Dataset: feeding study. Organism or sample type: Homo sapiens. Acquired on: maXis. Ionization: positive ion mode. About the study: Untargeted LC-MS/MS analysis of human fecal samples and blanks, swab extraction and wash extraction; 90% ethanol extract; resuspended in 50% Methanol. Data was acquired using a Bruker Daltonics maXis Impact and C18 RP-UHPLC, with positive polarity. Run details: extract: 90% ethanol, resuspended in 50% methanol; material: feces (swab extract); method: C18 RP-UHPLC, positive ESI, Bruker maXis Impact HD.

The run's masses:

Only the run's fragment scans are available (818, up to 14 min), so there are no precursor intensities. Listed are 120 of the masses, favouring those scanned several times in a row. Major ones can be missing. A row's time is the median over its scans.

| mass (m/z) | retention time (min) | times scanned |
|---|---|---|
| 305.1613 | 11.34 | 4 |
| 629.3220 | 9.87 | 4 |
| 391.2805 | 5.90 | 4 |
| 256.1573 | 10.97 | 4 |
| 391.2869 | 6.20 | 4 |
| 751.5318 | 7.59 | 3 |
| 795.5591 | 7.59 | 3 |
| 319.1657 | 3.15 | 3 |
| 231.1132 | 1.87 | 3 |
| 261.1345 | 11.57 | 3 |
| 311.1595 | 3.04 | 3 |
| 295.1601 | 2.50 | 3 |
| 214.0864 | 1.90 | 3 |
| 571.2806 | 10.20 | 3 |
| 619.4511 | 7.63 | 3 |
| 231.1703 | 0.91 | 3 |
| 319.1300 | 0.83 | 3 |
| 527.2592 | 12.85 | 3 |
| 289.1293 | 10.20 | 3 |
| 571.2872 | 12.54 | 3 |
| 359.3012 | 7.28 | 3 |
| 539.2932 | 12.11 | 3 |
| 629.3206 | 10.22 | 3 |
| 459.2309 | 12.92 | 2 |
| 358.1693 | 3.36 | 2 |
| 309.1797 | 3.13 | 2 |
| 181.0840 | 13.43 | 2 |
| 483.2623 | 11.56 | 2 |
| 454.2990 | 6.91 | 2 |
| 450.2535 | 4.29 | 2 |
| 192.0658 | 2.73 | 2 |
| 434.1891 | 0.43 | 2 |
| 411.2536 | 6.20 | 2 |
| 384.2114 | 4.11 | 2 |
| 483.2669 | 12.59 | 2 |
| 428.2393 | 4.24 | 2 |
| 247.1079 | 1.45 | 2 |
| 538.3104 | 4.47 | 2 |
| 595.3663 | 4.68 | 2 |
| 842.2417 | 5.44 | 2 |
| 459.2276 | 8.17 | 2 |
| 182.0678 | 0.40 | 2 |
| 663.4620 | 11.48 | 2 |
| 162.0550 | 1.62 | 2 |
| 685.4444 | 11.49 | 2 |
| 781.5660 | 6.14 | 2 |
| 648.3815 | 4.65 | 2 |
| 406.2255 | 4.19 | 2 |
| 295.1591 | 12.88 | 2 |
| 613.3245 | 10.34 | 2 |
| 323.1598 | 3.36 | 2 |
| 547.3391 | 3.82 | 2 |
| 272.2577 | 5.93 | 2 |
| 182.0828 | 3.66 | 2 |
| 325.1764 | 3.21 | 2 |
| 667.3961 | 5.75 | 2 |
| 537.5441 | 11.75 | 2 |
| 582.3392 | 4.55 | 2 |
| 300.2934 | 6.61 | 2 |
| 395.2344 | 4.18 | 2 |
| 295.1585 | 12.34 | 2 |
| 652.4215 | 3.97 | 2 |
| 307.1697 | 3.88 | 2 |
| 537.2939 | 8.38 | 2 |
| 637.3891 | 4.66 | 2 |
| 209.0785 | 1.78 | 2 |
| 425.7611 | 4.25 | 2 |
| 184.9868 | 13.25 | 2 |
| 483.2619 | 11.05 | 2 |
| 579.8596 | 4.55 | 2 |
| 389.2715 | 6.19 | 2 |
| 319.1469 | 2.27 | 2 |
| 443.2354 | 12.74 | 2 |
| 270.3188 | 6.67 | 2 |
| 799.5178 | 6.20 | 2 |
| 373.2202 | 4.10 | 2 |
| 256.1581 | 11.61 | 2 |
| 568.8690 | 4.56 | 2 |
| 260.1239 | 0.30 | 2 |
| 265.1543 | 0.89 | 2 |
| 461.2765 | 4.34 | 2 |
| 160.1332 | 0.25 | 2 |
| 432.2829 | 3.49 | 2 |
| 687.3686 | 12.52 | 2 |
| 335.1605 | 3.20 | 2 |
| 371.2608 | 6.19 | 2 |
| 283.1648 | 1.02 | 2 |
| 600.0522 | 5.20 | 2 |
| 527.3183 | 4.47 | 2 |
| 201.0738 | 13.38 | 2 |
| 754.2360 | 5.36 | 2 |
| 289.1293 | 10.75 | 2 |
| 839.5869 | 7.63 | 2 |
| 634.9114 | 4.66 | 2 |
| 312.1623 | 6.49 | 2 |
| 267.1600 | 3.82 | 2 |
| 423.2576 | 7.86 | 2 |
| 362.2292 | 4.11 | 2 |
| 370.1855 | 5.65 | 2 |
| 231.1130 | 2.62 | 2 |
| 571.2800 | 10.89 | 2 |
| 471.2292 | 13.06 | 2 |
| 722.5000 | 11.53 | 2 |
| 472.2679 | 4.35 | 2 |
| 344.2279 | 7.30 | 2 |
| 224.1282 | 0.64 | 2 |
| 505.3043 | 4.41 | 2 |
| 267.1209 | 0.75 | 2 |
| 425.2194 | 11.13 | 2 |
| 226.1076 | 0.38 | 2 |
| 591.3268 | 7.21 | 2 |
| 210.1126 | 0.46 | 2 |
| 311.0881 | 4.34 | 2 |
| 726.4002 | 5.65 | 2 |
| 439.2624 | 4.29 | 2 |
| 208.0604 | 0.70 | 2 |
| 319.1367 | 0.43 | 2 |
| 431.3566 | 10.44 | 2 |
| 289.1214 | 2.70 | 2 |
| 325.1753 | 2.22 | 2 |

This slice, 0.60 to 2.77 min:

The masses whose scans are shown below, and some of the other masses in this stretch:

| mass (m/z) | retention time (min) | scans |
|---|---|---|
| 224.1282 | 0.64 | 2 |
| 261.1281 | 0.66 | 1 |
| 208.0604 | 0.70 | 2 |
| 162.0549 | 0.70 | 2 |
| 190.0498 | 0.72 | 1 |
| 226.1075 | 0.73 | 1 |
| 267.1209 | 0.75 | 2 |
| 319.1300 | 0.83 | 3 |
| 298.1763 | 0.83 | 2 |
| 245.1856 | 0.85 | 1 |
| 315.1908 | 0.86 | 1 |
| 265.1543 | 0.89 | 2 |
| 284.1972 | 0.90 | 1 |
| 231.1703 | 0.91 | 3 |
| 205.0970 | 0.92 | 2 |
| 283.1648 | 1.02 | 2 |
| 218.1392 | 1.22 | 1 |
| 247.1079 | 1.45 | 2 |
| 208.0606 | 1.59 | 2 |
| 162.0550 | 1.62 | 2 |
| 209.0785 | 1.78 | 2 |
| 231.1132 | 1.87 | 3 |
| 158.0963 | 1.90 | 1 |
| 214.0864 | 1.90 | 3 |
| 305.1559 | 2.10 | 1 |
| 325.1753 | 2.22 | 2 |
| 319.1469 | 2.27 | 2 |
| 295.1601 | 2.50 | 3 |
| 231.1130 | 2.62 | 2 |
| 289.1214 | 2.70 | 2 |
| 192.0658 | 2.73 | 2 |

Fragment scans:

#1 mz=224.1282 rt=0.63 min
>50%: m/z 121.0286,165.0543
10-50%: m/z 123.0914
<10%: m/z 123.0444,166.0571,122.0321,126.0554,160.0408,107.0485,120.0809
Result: Likely formula C12H18NO3 ([M]+, ion C12H18NO3+). Estimated probability 0.72.
Peak formulas, by exact mass:
165.0543 C9H9O3+ loss of C3H9N
126.0554 C6H8NO2+ loss of C6H10O
123.0444 C7H7O2+
121.0286 C7H5O2+
Ranked candidates for C12H18NO3 [M]+:
29% 4-Hydroxybenzoylcholine, C[N+](C)(C)CCOC(=O)c1ccc(O)cc1
71% something else

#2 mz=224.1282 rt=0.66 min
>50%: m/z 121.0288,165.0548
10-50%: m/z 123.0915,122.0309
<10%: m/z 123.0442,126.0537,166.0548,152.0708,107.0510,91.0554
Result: Likely formula C12H18NO3 ([M]+, ion C12H18NO3+). Estimated probability 0.72.
Peak formulas, by exact mass:
165.0548 C9H9O3+ loss of C3H9N
123.0442 C7H7O2+
121.0288 C7H5O2+
Ranked candidates for C12H18NO3 [M]+:
29% 4-Hydroxybenzoylcholine, C[N+](C)(C)CCOC(=O)c1ccc(O)cc1
71% something else

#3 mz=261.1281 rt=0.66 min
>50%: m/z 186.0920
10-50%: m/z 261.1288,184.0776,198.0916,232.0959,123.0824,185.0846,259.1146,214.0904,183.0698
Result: No confident match or formula.

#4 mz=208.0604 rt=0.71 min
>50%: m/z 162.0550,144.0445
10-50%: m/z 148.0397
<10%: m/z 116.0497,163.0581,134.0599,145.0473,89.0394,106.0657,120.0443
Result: Likely formula C10H9NO4 ([M+H]+, ion C10H10NO4+). Estimated probability 1.00. Class: Indoles and derivatives.
Peak formulas, by exact mass:
162.0550 C9H8NO2+ loss of CH2O2
148.0397 C8H6NO2+ loss of C2H4O2
144.0445 C9H6NO+ loss of CH2O2 + H2O
134.0599 C8H8NO+ loss of C2H2O3
116.0497 C8H6N+ loss of C2H4O4
Ranked candidates for C10H9NO4 [M+H]+:
14% 2-(7-hydroxy-2-oxo-1,3-dihydroindol-3-yl)acetic acid, O=C(O)CC1C(=O)Nc2c(O)cccc21
5% 2-(6-hydroxy-2-oxo-1,3-dihydroindol-3-yl)acetic acid, O=C(O)CC1C(=O)Nc2cc(O)ccc21
3% 2-(5-hydroxy-2-oxo-1,3-dihydroindol-3-yl)acetic acid, O=C(O)CC1C(=O)Nc2ccc(O)cc21 (in silico)
78% something else

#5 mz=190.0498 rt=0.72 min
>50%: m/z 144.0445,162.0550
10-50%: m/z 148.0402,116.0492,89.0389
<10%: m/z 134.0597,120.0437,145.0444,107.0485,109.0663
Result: Comes out with scan 4, and together they fit one molecule, C10H9NO4, as [M+H]+ there and [M+H-H2O]+ here. From this scan alone: Likely Kynurenic acid, O=C(O)c1cc(=O)c2ccccc2[nH]1 (C10H7NO3, [M+H]+). Estimated probability 0.75. Class: Quinolines and derivatives.
Peak formulas, by exact mass:
162.0550 C9H8NO2+ loss of CO
148.0402 C8H6NO2+ loss of C2H2O
144.0445 C9H6NO+ loss of CH2O2
134.0597 C8H8NO+ loss of C2O2
120.0437 C7H6NO+ loss of C3H2O2
116.0492 C8H6N+ loss of C2H2O3
107.0485 C7H7O+ loss of C3HNO2
89.0389 C7H5+
Ranked candidates for C10H7NO3 [M+H]+:
75% Kynurenic acid, O=C(O)c1cc(=O)c2ccccc2[nH]1
5% 8-hydroxy-2-quinolinecarboxylic acid, O=C(O)c1ccc2cccc(O)c2n1
20% something else

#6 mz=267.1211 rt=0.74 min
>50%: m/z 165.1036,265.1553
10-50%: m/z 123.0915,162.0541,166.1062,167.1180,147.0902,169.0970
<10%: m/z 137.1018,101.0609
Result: Ion formula probably C14H19O5+. The call may need more than this one scan. Some main peaks are unassigned, so the spectrum may be mixed.

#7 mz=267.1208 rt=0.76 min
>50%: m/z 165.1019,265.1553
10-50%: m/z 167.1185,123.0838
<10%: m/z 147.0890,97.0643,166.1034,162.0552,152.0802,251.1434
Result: Ion formula probably C12H20NaO5+. The call may need more than this one scan. Some main peaks are unassigned, so the spectrum may be mixed.

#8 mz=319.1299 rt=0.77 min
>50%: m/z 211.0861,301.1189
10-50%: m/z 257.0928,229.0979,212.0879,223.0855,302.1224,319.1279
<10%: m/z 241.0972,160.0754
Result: Precursor loses H2O to 301.1189. Ranked ion formulas (unconfirmed): C16H19N2O5+ 0.76. Top candidate: [M+H]+ of C16H18N2O5. Under C16H19N2O5+: fragment formulas: 301.1189 C16H17N2O4+, 257.0928 C14H13N2O3+, 241.0972 C14H13N2O2+, 229.0979 C13H13N2O2+, 223.0855 C14H11N2O+, 211.0861 C13H11N2O+, 160.0754 C10H10NO+.

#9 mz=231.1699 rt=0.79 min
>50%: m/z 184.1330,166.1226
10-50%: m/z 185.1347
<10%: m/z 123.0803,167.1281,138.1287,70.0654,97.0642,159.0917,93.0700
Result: [M+H]+ of C11H22N2O3; a weak lead is ValylIsoleucine, CCC(C)C(NC(=O)C(N)C(C)C)C(=O)O or something close to it. Estimated probability 0.52. Class: Carboxylic acids and derivatives. This scan alone may not settle the call.
Peak formulas, by exact mass:
184.1330 C10H18NO2+ loss of CH5NO
166.1226 C10H16NO+
138.1287 C9H16N+ loss of C2H7NO3
123.0803 C8H11O+
97.0642 C6H9O+
93.0700 C7H9+
70.0654 C4H8N+

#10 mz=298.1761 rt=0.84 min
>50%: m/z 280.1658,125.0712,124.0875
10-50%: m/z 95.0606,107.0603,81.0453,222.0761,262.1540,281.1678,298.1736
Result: Likely formula C14H23N3O4 ([M+H]+, ion C14H24N3O4+). Estimated probability 0.78.
Peak formulas, by exact mass:
298.1736 precursor
280.1658 C14H22N3O3+ loss of H2O
262.1540 C14H20N3O2+ loss of 2 H2O
125.0712 C6H9N2O+
124.0875 C6H10N3+
107.0603 C6H7N2+
95.0606 C5H7N2+
81.0453 C4H5N2+
Ranked candidates for C14H23N3O4 [M+H]+:
12% O=C(O)CCCCCCC(=O)NC(CO)Cc1cnc[nH]1 (in silico)
88% something else

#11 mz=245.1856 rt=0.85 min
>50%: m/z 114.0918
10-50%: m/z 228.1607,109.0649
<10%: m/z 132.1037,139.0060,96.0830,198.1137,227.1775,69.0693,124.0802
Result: Likely formula C12H24N2O3 ([M+H]+, ion C12H25N2O3+). Estimated probability 0.94.
Peak formulas, by exact mass:
228.1607 C12H22NO3+ loss of NH3
227.1775 C12H23N2O2+ loss of H2O
114.0918 C6H12NO+
109.0649 C7H9O+
69.0693 C5H9+
Ranked candidates for C12H24N2O3 [M+H]+:
30% N-(6-aminohexanoyl)-6-aminohexanoic acid, NCCCCCC(=O)NCCCCCC(=O)O
70% something else

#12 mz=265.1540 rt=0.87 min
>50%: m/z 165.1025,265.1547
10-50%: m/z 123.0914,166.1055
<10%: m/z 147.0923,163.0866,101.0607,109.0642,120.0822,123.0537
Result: Ranked ion formulas (unconfirmed): C14H21N2O3+ 0.27.

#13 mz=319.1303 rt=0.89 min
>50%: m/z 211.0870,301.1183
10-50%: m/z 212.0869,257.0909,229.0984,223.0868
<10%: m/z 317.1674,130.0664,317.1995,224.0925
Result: Precursor loses H2O to 301.1183. Fragments with one fitting formula: 130.0664 C9H8N+. Ranked ion formulas (unconfirmed): C16H19N2O5+ 0.44.

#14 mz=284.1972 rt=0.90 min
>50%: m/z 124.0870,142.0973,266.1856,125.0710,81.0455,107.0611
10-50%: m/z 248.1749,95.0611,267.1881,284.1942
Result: Likely formula C14H25N3O3 ([M+H]+, ion C14H26N3O3+). Estimated probability 0.96.
Peak formulas, by exact mass:
284.1942 precursor
266.1856 C14H24N3O2+ loss of H2O
248.1749 C14H22N3O+ loss of 2 H2O
142.0973 C6H12N3O+
125.0710 C6H9N2O+
124.0870 C6H10N3+
107.0611 C6H7N2+
95.0611 C5H7N2+
81.0455 C4H5N2+
Ranked candidates for C14H25N3O3 [M+H]+:
7% CCCCCC(O)CC(=O)NC(CO)Cc1cnc[nH]1 (in silico)
3% CCC(O)CCCCC(=O)NC(CO)Cc1cnc[nH]1 (in silico)
3% O=C(CCCCCCCO)NC(CO)Cc1cnc[nH]1 (in silico)
87% something else

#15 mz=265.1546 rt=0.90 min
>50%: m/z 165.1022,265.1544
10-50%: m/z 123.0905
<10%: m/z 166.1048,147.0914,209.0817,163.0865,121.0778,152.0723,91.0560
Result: Ranked ion formulas (unconfirmed): C14H21N2O3+ 0.40.

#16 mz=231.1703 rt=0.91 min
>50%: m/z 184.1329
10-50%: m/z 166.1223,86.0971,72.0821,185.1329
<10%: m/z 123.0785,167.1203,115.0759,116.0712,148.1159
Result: Likely formula C11H22N2O3 ([M+H]+, ion C11H23N2O3+). Estimated probability 0.92. Class: Carboxylic acids and derivatives. This scan alone may not settle the call.
Peak formulas, by exact mass:
184.1329 C10H18NO2+ loss of CH5NO
166.1223 C10H16NO+
116.0712 C5H10NO2+
115.0759 C6H11O2+
86.0971 C5H12N+
72.0821 C4H10N+

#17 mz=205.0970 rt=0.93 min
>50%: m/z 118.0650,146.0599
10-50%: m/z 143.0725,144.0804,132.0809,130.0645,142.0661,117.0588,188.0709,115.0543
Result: Putatively Tryptophan (C11H12N2O2, [M+H]+): NC(Cc1c[nH]c2ccccc12)C(=O)O. Class: Organoheterocyclic compounds > Indoles and derivatives.
Peak formulas, by exact mass:
188.0709 C11H10NO2+ loss of NH3
146.0599 C9H8NO+ loss of C2H5NO
144.0804 C10H10N+ loss of CH3NO2
142.0661 C10H8N+ loss of CH5NO2
132.0809 C9H10N+ loss of C2H3NO2
130.0645 C9H8N+ indolylmethyl (quinolinium)
118.0650 C8H8N+ loss of C3H5NO2
115.0543 C9H7+ loss of C2H6N2O2

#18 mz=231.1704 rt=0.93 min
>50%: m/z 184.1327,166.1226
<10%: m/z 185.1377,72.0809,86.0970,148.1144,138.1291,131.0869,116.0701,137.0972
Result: Likely formula C11H22N2O3 ([M+H]+, ion C11H23N2O3+). Estimated probability 0.75. Class: Carboxylic acids and derivatives. This scan alone may not settle the call.
Peak formulas, by exact mass:
184.1327 C10H18NO2+ loss of CH5NO
166.1226 C10H16NO+
138.1291 C9H16N+ loss of C2H7NO3
137.0972 C9H13O+
131.0869 C10H11+
116.0701 C5H10NO2+
86.0970 C5H12N+
72.0809 C4H10N+

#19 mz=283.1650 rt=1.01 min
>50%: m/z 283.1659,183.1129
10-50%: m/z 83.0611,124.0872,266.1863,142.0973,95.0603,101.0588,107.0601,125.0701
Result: Fragments with one fitting formula: 95.0603 C5H7N2+, 83.0611 C4H7N2+. Ranked ion formulas (unconfirmed): C14H23N2O4+ 0.26.

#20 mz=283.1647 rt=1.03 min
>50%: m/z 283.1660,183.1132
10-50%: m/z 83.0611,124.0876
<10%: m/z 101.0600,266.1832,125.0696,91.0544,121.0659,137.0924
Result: Fragments with one fitting formula: 121.0659 C8H9O+, 91.0544 C7H7+, 83.0611 C4H7N2+. Ranked ion formulas (unconfirmed): C14H23N2O4+ 0.25.

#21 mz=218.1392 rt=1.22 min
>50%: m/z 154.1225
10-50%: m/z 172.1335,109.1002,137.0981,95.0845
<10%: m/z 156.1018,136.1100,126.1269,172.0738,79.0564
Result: The ion is C10H20NO4+. Estimated probability 1.00. Class: Carboxylic acids and derivatives.
Peak formulas, by exact mass:
172.1335 C9H18NO2+ loss of CH2O2
156.1018 C8H14NO2+ loss of C2H6O2
154.1225 C9H16NO+ loss of CH2O2 + H2O
126.1269 C8H16N+ loss of C2H4O4
109.1002 C8H13+
95.0845 C7H11+

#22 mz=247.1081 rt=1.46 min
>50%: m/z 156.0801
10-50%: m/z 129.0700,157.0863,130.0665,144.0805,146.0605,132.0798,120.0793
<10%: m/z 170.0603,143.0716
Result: Likely formula C13H14N2O3 ([M+H]+, ion C13H15N2O3+). Estimated probability 0.96.
Peak formulas, by exact mass:
170.0603 C11H8NO+ loss of C2H7NO2
156.0801 C11H10N+ loss of C2H5NO3
146.0605 C9H8NO+
144.0805 C10H10N+
143.0716 C7H11O3+
132.0798 C9H10N+
130.0665 C9H8N+
129.0700 C10H9+
Ranked candidates for C13H14N2O3 [M+H]+:
38% O=C(O)C1Cc2c([nH]c3ccccc23)C(CO)N1
4% 3-(2-acetyl-1H-indol-3-yl)-2-aminopropanoic acid, CC(=O)c1[nH]c2ccccc2c1CC(N)C(=O)O
3% 3-(3-acetylindol-3-yl)-2-aminopropanoic acid, CC(=O)C1(CC(N)C(=O)O)C=Nc2ccccc21
55% something else

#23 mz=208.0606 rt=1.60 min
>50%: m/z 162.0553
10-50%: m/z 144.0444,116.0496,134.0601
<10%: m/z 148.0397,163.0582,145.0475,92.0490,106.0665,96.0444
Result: Likely formula C10H9NO4 ([M+H]+, ion C10H10NO4+). Estimated probability 1.00. Class: Indoles and derivatives.
Peak formulas, by exact mass:
162.0553 C9H8NO2+ loss of CH2O2
148.0397 C8H6NO2+ loss of C2H4O2
144.0444 C9H6NO+ loss of CH2O2 + H2O
134.0601 C8H8NO+ loss of C2H2O3
116.0496 C8H6N+ loss of C2H4O4
Ranked candidates for C10H9NO4 [M+H]+:
14% 2-(7-hydroxy-2-oxo-1,3-dihydroindol-3-yl)acetic acid, O=C(O)CC1C(=O)Nc2c(O)cccc21
5% 2-(6-hydroxy-2-oxo-1,3-dihydroindol-3-yl)acetic acid, O=C(O)CC1C(=O)Nc2cc(O)ccc21
3% 2-(5-hydroxy-2-oxo-1,3-dihydroindol-3-yl)acetic acid, O=C(O)CC1C(=O)Nc2ccc(O)cc21 (in silico)
78% something else

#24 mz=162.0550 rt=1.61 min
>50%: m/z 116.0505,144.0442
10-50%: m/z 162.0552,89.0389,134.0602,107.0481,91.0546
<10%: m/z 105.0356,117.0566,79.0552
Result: The ion is C9H8NO2+. Estimated probability 1.00. Class: Quinolines and derivatives.
Peak formulas, by exact mass:
162.0552 precursor
144.0442 C9H6NO+ loss of H2O
134.0602 C8H8NO+ loss of CO
116.0505 C8H6N+ loss of CH2O2
107.0481 C7H7O+ loss of C2HNO
91.0546 C7H7+ loss of C2HNO2
89.0389 C7H5+ loss of C2H3NO2
79.0552 C6H7+ loss of C3HNO2

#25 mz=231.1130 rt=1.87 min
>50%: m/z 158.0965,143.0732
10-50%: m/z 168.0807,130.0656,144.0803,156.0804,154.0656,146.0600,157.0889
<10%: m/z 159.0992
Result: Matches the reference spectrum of Tetrahydroharman-3-carboxylic acid. Formula C13H14N2O2, ion [M+H]+, structure CC1NC(C(=O)O)Cc2c1[nH]c1ccccc21. (Alkaloids and derivatives / Harmala alkaloids).
Peak formulas, by exact mass:
168.0807 C12H10N+ loss of CH5NO2
158.0965 C11H12N+ loss of C2H3NO2
156.0804 C11H10N+ loss of C2H5NO2
154.0656 C11H8N+ loss of C2H7NO2
146.0600 C9H8NO+ loss of C4H7NO
144.0803 C10H10N+ loss of C3H5NO2
130.0656 C9H8N+ indolylmethyl (quinolinium)

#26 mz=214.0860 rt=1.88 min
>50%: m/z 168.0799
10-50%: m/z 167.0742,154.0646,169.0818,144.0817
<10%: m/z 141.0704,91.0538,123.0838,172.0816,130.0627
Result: Comes out with scan 25, and together they fit one molecule, C13H14N2O2, as [M+H]+ there and [M+H-NH3]+ here. So this ion is probably C13H12NO2+.
Peak formulas, by exact mass:
168.0799 C12H10N+ loss of CH2O2
154.0646 C11H8N+ loss of C2H4O2
144.0817 C10H10N+ loss of C3H2O2
141.0704 C11H9+ loss of C2H3NO2
91.0538 C7H7+
Ranked candidates for C13H11NO2 [M+H]+:
7% 5-(1H-indol-3-yl)penta-2,4-dienoic acid, O=C(O)C=CC=Cc1c[nH]c2ccccc12
5% 2-(3H-pyrrolo[1,2-a]indol-3-yl)acetic acid, O=C(O)CC1C=Cn2c1cc1ccccc12
88% something else

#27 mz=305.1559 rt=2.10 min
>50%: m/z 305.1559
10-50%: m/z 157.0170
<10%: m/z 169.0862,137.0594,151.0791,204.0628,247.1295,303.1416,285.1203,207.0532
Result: Ion formula probably C12H26NaO7+. Another ion of the same compound would help confirm this.

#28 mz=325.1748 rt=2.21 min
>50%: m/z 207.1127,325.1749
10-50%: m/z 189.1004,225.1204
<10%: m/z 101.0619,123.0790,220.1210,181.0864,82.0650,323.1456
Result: Ranked ion formulas (unconfirmed): C16H25N2O5+ 0.09.

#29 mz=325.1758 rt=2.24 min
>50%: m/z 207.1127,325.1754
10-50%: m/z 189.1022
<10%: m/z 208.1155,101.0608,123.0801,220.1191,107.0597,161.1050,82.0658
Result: Ion formula probably C16H25N2O5+. The call may need more than this one scan. Estimated probability 0.52.
Peak formulas, by exact mass:
325.1754 precursor
220.1191 C9H18NO5+
207.1127 C11H15N2O2+
189.1022 C11H13N2O+
123.0801 C8H11O+
107.0597 C6H7N2+
101.0608 C5H9O2+
82.0658 C5H8N+

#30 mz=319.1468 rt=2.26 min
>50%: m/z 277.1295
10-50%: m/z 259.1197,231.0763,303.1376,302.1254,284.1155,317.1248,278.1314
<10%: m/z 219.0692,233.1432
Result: Reads as metal adduct ion. Estimated probability 0.59.

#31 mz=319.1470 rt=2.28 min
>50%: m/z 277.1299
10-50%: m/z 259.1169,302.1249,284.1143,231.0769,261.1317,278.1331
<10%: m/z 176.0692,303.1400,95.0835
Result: Reads as metal adduct ion. Estimated probability 0.59.

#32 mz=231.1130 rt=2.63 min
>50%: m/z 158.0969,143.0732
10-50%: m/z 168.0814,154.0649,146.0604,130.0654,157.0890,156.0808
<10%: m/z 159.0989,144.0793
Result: [M+H]+ of Tetrahydroharman-3-carboxylic acid (C13H14N2O2); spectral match. OC(=O)C1Cc2c([nH]c3ccccc23)C(C)N1. Compound class: Alkaloids and derivatives > Harmala alkaloids.
Peak formulas, by exact mass:
168.0814 C12H10N+ loss of CH5NO2
158.0969 C11H12N+ loss of C2H3NO2
156.0808 C11H10N+ loss of C2H5NO2
154.0649 C11H8N+ loss of C2H7NO2
146.0604 C9H8NO+ loss of C4H7NO
130.0654 C9H8N+ indolylmethyl (quinolinium)

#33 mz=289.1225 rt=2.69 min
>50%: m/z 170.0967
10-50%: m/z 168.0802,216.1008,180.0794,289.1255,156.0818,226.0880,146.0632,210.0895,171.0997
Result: Fragments with one fitting formula: 170.0967 C12H12N+, 156.0818 C11H10N+.

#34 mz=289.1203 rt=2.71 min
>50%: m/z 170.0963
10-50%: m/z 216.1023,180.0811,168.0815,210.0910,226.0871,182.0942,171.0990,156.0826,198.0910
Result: Likely formula C15H16N2O4 ([M+H]+, ion C15H17N2O4+). Estimated probability 0.99.
Peak formulas, by exact mass:
226.0871 C14H12NO2+ loss of CH5NO2
216.1023 C13H14NO2+ loss of C2H3NO2
210.0910 C14H12NO+ loss of CH5NO3
198.0910 C13H12NO+ loss of C2H5NO3
180.0811 C13H10N+
170.0963 C12H12N+
168.0815 C12H10N+
Ranked candidates for C15H16N2O4 [M+H]+:
49% O=C(O)CCC1NC(C(=O)O)Cc2c1[nH]c1ccccc21
9% O=C(O)CCC1(C(=O)O)NCCc2c1[nH]c1ccccc21
42% something else

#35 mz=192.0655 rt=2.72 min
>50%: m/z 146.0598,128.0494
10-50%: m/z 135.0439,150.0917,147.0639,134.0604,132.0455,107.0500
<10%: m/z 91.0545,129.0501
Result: Likely (2-oxo-2,3-dihydro-1H-indol-3-yl)acetic acid, O=C(O)CC1C(O)=Nc2ccccc21 (C10H9NO3, [M+H]+). Estimated probability 0.85. Class: Indoles and derivatives.
Peak formulas, by exact mass:
146.0598 C9H8NO+ loss of CH2O2
135.0439 C8H7O2+ loss of C2H3NO
134.0604 C8H8NO+ loss of C2H2O2
132.0455 C8H6NO+ loss of C2H4O2
128.0494 C9H6N+ loss of CH2O2 + H2O
107.0500 C7H7O+ loss of C3H3NO2
91.0545 C7H7+ benzyl/tropylium
Ranked candidates for C10H9NO3 [M+H]+:
85% (2-oxo-2,3-dihydro-1H-indol-3-yl)acetic acid, O=C(O)CC1C(O)=Nc2ccccc21
15% something else

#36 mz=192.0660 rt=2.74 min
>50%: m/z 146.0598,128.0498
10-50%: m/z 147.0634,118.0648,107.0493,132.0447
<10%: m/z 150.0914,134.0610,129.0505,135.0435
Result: [M+H]+ of C10H9NO3. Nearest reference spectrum (2-oxo-2,3-dihydro-1H-indol-3-yl)acetic acid, O=C(O)CC1C(O)=Nc2ccccc21; the fit is partial, so an isomer is as likely. Ambiguous: 2-oxo-1,2,3,4-tetrahydroquinoline-4-carboxylic acid (O=C1CC(C(=O)O)c2ccccc2N1) fits too. Compound class: Organoheterocyclic compounds / Indoles and derivatives.
Peak formulas, by exact mass:
146.0598 C9H8NO+ loss of CH2O2
132.0447 C8H6NO+ loss of C2H4O2
128.0498 C9H6N+ loss of CH2O2 + H2O
118.0648 C8H8N+ loss of C2H2O3

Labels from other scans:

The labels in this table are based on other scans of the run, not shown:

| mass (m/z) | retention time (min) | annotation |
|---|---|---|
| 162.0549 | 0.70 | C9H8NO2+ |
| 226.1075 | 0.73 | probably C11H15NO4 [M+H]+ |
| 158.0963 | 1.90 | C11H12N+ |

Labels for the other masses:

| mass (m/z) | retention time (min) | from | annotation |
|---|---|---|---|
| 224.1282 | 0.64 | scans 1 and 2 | probably C12H18NO3 [M]+ |
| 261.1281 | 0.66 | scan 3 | unassigned |
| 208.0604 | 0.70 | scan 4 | probably C10H9NO4 [M+H]+ |
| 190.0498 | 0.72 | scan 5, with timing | likely Kynurenic acid, C10H7NO3 [M+H]+, though it may just be [M+H-H2O]+ of the molecule that gives 208.0604 (C10H9NO4) |
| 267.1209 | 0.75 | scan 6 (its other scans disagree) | tentatively C14H19O5+ (the spectrum may be mixed) |
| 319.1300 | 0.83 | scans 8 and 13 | unassigned |
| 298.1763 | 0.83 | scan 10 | probably C14H23N3O4 [M+H]+ |
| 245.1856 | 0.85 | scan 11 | probably C12H24N2O3 [M+H]+ |
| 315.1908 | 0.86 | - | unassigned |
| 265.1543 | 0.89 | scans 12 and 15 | unassigned |
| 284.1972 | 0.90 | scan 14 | probably C14H25N3O3 [M+H]+ |
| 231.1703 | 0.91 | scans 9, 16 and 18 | tentatively ValylIsoleucine or an isomer, C11H22N2O3 [M+H]+ |
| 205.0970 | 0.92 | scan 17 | putatively Tryptophan, C11H12N2O2 [M+H]+ |
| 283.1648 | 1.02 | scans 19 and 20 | unassigned |
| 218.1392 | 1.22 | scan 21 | C10H20NO4+ |
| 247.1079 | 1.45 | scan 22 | probably C13H14N2O3 [M+H]+ |
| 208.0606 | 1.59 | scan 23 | probably C10H9NO4 [M+H]+ |
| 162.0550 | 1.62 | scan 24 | C9H8NO2+ |
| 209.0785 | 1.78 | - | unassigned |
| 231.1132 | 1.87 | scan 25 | putatively Tetrahydroharman-3-carboxylic acid, C13H14N2O2 [M+H]+ |
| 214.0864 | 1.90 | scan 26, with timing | probably [M+H-NH3]+ of the molecule that gives 231.1132 (putatively Tetrahydroharman-3-carboxylic acid) |
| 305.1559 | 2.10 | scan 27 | tentatively C12H26NaO7+ |
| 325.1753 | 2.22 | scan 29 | tentatively C16H25N2O5+ |
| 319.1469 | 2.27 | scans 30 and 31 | probably a metal adduct ion |
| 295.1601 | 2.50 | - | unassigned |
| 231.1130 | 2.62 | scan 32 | putatively Tetrahydroharman-3-carboxylic acid, C13H14N2O2 [M+H]+ |
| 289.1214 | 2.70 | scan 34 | probably C15H16N2O4 [M+H]+ |
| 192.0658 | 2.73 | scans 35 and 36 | likely (2-oxo-2,3-dihydro-1H-indol-3-yl)acetic acid, C10H9NO3 [M+H]+ |

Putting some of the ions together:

- At 1.87 min, 2 masses probably come from one molecule, putatively Tetrahydroharman-3-carboxylic acid (C13H14N2O2): 231.1132 [M+H]+ and 214.0864 [M+H-NH3]+.